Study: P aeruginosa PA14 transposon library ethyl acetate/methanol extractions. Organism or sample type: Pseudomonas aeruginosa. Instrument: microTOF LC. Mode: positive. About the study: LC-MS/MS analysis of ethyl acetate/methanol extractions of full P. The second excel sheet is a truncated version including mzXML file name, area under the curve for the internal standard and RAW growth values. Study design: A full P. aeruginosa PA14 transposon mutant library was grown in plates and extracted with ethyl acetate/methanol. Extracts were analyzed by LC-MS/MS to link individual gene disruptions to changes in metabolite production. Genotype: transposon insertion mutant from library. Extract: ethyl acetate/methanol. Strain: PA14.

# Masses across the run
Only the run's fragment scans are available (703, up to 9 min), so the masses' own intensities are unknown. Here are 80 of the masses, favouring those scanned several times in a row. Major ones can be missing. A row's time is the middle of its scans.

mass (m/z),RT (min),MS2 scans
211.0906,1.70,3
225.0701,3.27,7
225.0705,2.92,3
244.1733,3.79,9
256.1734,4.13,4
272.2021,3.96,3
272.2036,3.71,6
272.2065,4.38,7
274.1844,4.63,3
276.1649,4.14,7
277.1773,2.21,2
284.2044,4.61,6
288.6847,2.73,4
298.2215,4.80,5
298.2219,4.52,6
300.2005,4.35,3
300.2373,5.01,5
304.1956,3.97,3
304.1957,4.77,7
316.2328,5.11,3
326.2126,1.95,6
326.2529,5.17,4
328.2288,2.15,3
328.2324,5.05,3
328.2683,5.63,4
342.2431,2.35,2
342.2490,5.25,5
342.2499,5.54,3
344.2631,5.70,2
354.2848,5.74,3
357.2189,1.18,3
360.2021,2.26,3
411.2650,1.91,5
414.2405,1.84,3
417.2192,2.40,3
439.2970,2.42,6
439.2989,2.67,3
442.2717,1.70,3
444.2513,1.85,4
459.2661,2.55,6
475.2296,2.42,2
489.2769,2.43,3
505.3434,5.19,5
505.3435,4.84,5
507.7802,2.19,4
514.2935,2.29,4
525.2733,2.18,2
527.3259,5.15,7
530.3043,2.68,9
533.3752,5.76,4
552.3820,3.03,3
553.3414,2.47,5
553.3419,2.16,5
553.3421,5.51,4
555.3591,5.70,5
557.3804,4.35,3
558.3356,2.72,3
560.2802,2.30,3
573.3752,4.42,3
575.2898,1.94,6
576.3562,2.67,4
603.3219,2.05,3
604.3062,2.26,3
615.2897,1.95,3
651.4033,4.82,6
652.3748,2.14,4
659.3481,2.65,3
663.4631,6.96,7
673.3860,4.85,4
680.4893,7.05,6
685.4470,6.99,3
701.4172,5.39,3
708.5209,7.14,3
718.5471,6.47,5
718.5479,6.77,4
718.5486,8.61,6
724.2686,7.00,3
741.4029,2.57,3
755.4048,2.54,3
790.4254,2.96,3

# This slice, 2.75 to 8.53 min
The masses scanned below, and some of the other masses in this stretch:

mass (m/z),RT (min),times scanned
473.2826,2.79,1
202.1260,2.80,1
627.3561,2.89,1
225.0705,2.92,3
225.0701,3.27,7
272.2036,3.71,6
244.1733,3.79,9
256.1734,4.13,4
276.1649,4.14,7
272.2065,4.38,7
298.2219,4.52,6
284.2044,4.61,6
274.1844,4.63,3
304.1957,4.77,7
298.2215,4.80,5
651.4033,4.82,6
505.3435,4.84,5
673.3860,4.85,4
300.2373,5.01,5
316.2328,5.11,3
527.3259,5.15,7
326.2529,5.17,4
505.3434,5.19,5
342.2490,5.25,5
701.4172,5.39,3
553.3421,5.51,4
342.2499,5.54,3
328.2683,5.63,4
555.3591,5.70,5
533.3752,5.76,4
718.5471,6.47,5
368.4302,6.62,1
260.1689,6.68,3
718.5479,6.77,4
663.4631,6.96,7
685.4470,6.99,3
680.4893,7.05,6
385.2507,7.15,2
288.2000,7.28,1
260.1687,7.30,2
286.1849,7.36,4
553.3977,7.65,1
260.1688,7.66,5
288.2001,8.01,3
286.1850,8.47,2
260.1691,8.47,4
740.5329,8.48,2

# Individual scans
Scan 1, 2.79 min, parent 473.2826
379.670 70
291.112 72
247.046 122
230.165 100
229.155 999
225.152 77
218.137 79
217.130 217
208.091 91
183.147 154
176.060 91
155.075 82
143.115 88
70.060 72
Ion C25H37N4O5+, likely [M+H]+ of C25H36N4O5; structure open. This scan alone may not settle the call.
Peak assignments:
  291.112 C13H15N4O4+ loss of C12H22O
  247.046 C10H7N4O4+
  230.165 C14H20N3+
  229.155 C11H21N2O3+
  217.130 C8H17N4O3+
  208.091 C6H14N3O5+
  183.147 C10H19N2O+
Possible structures for C25H36N4O5 [M+H]+ (probability):
  CCC(C)C(NC(=O)C1CCCN1C(=O)C(Cc1ccccc1)NC(=O)C1CCCN1)C(=O)O (in silico) 0.14
  not listed 0.86

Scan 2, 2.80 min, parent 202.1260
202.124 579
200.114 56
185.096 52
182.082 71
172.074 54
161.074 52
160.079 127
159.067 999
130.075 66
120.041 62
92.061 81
Ion C13H16NO+, likely [M+H]+ of C13H15NO; structure open.
Peak assignments:
  202.124 precursor
  185.096 C13H13O+ loss of NH3
  172.074 C11H10NO+ loss of C2H6

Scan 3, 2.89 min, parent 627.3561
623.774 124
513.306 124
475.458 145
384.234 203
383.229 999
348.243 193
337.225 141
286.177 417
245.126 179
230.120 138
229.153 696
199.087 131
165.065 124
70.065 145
Ion formula probably C32H47N6O7+.
Peak assignments:
  286.177 C13H24N3O4+
  230.120 C14H16NO2+
  229.153 C11H21N2O3+
  199.087 C12H11N2O+
  165.065 C8H9N2O2+
  70.065 C4H8N+
Possible structures for C32H46N6O7 [M+H]+ (probability):
  Isoleucine, L-prolyl-phenylalanyl-prolylglycyl-prolyl-, CCC(C)C(NC(=O)C1CCCN1C(=O)CNC(=O)C1CCCN1C(=O)C(Cc1ccccc1)NC(=O)C1CCCN1)C(=O)O 0.40
  not listed 0.60

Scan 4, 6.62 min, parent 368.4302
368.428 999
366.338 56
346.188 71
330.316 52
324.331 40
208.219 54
Ion formula probably C25H54N+. This scan alone may not settle the call.

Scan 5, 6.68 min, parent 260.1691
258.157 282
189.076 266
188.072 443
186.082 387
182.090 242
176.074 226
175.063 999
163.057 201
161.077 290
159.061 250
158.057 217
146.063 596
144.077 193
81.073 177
Probably not a sample metabolite as such: calcium adduct ion, CaC15H26N+. This scan alone may not settle the call.

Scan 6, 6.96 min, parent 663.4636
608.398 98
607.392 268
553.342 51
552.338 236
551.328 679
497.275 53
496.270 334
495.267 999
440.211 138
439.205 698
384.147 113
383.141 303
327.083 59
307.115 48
Likely Tris(2,4-di-tert-butylphenyl)phosphate, CC(C)(C)c1ccc(OP(=O)(Oc2ccc(C(C)(C)C)cc2C(C)(C)C)Oc2ccc(C(C)(C)C)cc2C(C)(C)C)c(C(C)(C)C)c1 (C42H63O4P, [M+H]+). Likely class: Organic phosphoric acids and derivatives.
Peak assignments:
  607.392 C38H56O4P+ loss of C4H8
  551.328 C34H48O4P+ loss of C8H16
  495.267 C30H40O4P+ loss of C12H24
  439.205 C26H32O4P+
  383.141 C22H24O4P+
  307.115 C23H15O+
Possible structures for C42H63O4P [M+H]+ (probability):
  Tris(2,4-di-tert-butylphenyl)phosphate, CC(C)(C)c1ccc(OP(=O)(Oc2ccc(C(C)(C)C)cc2C(C)(C)C)Oc2ccc(C(C)(C)C)cc2C(C)(C)C)c(C(C)(C)C)c1 0.83
  not listed 0.17

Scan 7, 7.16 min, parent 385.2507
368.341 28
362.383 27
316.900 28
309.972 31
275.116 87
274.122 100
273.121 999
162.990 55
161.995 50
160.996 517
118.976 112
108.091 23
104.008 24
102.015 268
Ion C19H37N4S2+, likely [M+H]+ of C19H36N4S2; structure open. This scan alone may not settle the call.
Peak assignments:
  273.121 C11H21N4S2+ loss of C8H16
Possible structures for C19H36N4S2 [M+H]+ (probability):
  6-(dioctylamino)-1H-1,3,5-triazine-2,4-dithione, CCCCCCCCN(CCCCCCCC)c1nc(=S)[nH]c(=S)[nH]1 0.13
  4,6-bis(octylsulfanyl)-1,3,5-triazin-2-amine, CCCCCCCCSc1nc(N)nc(SCCCCCCCC)n1 0.06
  6-[bis(2-ethylhexyl)amino]-1H-1,3,5-triazine-2,4-dithione, CCCCC(CC)CN(CC(CC)CCCC)c1nc(=S)[nH]c(=S)[nH]1 0.04
  not listed 0.77

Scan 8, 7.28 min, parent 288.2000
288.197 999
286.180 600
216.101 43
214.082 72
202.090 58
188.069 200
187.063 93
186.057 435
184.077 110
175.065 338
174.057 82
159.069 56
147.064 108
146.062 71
Probably not a sample metabolite as such: calcium adduct ion, CaC17H30N+.

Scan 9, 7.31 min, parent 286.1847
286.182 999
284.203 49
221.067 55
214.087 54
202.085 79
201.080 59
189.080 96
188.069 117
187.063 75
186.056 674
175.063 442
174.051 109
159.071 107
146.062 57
Probably not a sample metabolite as such: calcium adduct ion, CaC17H28N+. This scan alone may not settle the call.

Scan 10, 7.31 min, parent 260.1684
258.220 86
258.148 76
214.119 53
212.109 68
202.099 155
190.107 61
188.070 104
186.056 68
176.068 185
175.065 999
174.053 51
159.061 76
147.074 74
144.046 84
Ion C16H22NO2+, likely [M+H]+ of C16H21NO2; structure open.
Peak assignments:
  212.109 C14H14NO+
  188.070 C11H10NO2+ loss of C5H12
  174.053 C10H8NO2+ loss of C6H14
Possible structures for C16H21NO2 [M+H]+ (probability):
  2-heptyl-3-hydroxy-4(1H)-Quinolone, CCCCCCCc1nc2ccccc2c(O)c1O 0.24
  not listed 0.76

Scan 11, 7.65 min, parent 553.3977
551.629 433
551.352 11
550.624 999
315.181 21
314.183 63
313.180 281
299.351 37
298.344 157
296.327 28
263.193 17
Ion formula probably C30H58NaO5S+. This scan alone may not settle the call. Much of the strong signal is not assigned to this ion.

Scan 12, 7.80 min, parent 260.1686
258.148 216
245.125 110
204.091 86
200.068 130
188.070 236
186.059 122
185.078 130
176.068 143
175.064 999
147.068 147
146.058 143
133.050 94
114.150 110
Ion C16H22NO2+, likely [M+H]+ of C16H21NO2; structure open.
Peak assignments:
  188.070 C11H10NO2+ loss of C5H12
  146.058 C9H8NO+ loss of C7H14O
Possible structures for C16H21NO2 [M+H]+ (probability):
  2-heptyl-3-hydroxy-4(1H)-Quinolone, CCCCCCCc1nc2ccccc2c(O)c1O 0.25
  not listed 0.75

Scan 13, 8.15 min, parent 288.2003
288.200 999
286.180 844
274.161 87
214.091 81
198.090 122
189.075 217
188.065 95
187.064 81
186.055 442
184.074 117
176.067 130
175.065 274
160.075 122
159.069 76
Probably not a sample metabolite as such: calcium adduct ion, CaC17H30N+.

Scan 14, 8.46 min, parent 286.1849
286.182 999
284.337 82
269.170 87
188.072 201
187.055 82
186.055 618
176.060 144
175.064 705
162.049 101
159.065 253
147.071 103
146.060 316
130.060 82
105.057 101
Probably not a sample metabolite as such: calcium adduct ion, CaC17H28N+. This scan alone may not settle the call.

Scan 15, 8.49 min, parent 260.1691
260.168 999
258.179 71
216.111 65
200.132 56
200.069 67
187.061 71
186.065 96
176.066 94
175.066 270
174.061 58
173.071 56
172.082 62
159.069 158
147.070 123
Probably not a sample metabolite as such: calcium adduct ion, CaC15H26N+. This scan alone may not settle the call.

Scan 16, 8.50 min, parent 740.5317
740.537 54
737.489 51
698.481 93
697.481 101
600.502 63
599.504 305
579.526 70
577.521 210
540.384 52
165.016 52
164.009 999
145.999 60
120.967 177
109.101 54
Ion formula probably C41H75NO8P+. This scan alone may not settle the call.
Peak assignments:
  698.481 C38H69NO8P+ loss of C3H6
  697.481 C39H70O8P+ loss of C2H5N
  600.502 C38H66NO4+ loss of C3H9O4P
  599.504 C39H67O4+ loss of C2H8NO4P
  577.521 C37H69O4+ loss of C4H6NO4P
  164.009 C4H7NO4P+
  145.999 C4H5NO3P+
  120.967 C2H2O4P+
  109.101 C8H13+

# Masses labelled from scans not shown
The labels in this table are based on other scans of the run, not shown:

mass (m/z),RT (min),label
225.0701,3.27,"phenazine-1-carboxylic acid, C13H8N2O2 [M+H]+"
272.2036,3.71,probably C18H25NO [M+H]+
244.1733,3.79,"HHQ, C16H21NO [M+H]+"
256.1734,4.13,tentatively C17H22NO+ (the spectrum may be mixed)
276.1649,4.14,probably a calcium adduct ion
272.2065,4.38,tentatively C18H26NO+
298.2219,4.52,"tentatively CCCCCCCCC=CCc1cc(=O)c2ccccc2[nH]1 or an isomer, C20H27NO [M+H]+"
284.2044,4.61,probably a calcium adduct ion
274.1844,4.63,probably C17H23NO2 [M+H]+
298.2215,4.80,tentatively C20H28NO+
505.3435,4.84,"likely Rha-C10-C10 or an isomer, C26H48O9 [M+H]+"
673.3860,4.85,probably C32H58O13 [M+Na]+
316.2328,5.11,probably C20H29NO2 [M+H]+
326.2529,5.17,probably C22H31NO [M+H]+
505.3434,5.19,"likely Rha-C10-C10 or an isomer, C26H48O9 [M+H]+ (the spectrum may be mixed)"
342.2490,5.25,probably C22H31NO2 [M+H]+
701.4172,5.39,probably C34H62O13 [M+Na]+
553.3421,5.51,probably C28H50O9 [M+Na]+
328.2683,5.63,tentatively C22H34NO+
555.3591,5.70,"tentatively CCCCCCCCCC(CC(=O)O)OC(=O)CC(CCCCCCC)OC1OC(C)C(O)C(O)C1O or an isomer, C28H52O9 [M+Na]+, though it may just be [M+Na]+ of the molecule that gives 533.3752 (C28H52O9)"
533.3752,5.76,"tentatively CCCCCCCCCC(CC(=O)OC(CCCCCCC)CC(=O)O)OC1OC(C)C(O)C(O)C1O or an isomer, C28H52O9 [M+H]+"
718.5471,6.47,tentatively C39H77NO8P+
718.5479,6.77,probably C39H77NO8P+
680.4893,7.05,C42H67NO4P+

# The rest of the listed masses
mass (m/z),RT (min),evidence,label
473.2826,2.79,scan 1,probably C25H36N4O5 [M+H]+
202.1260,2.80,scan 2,probably C13H15NO [M+H]+
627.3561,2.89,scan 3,tentatively C32H47N6O7+
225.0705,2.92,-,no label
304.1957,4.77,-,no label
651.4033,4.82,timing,probably [M+H]+ of the molecule that gives 673.3860 (C32H58O13)
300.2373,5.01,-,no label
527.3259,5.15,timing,probably [M+Na]+ of the molecule that gives 505.3434 (likely Rha-C10-C10 or an isomer)
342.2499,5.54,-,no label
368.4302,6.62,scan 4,tentatively C25H54N+
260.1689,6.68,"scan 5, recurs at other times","probably a calcium adduct ion (perhaps background, or a peak's tail)"
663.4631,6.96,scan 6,"likely Tris(2,4-di-tert-butylphenyl)phosphate, C42H63O4P [M+H]+, usually a lab contaminant"
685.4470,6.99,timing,"probably [M+Na]+ of the molecule that gives 663.4631 (likely Tris(2,4-di-tert-butylphenyl)phosphate), usually a lab contaminant"
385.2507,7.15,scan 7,probably C19H36N4S2 [M+H]+
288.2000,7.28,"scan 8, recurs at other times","probably a calcium adduct ion (perhaps background, or a peak's tail)"
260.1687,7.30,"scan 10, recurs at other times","probably C16H21NO2 [M+H]+ (perhaps background, or a peak's tail)"
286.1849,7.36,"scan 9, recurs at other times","probably a calcium adduct ion (perhaps background, or a peak's tail)"
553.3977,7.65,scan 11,tentatively C30H58NaO5S+ (the spectrum may be mixed)
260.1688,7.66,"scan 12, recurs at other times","probably C16H21NO2 [M+H]+ (perhaps background, or a peak's tail)"
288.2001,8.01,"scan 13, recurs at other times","probably a calcium adduct ion (perhaps background, or a peak's tail)"
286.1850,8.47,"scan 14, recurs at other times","probably a calcium adduct ion (perhaps background, or a peak's tail)"
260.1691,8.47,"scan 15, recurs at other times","probably a calcium adduct ion (perhaps background, or a peak's tail)"
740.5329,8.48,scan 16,tentatively C41H75NO8P+

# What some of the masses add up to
- At 4.85 min, 2 masses probably come from one molecule, C32H58O13: 673.3860 [M+Na]+ and 651.4033 [M+H]+.
- At 5.19 min, 2 masses probably come from one molecule, likely Rha-C10-C10 or an isomer (C26H48O9): 505.3434 [M+H]+ and 527.3259 [M+Na]+.
- At 6.96 min, 2 masses probably come from one molecule, likely Tris(2,4-di-tert-butylphenyl)phosphate (C42H63O4P), usually a lab contaminant: 663.4631 [M+H]+ and 685.4470 [M+Na]+.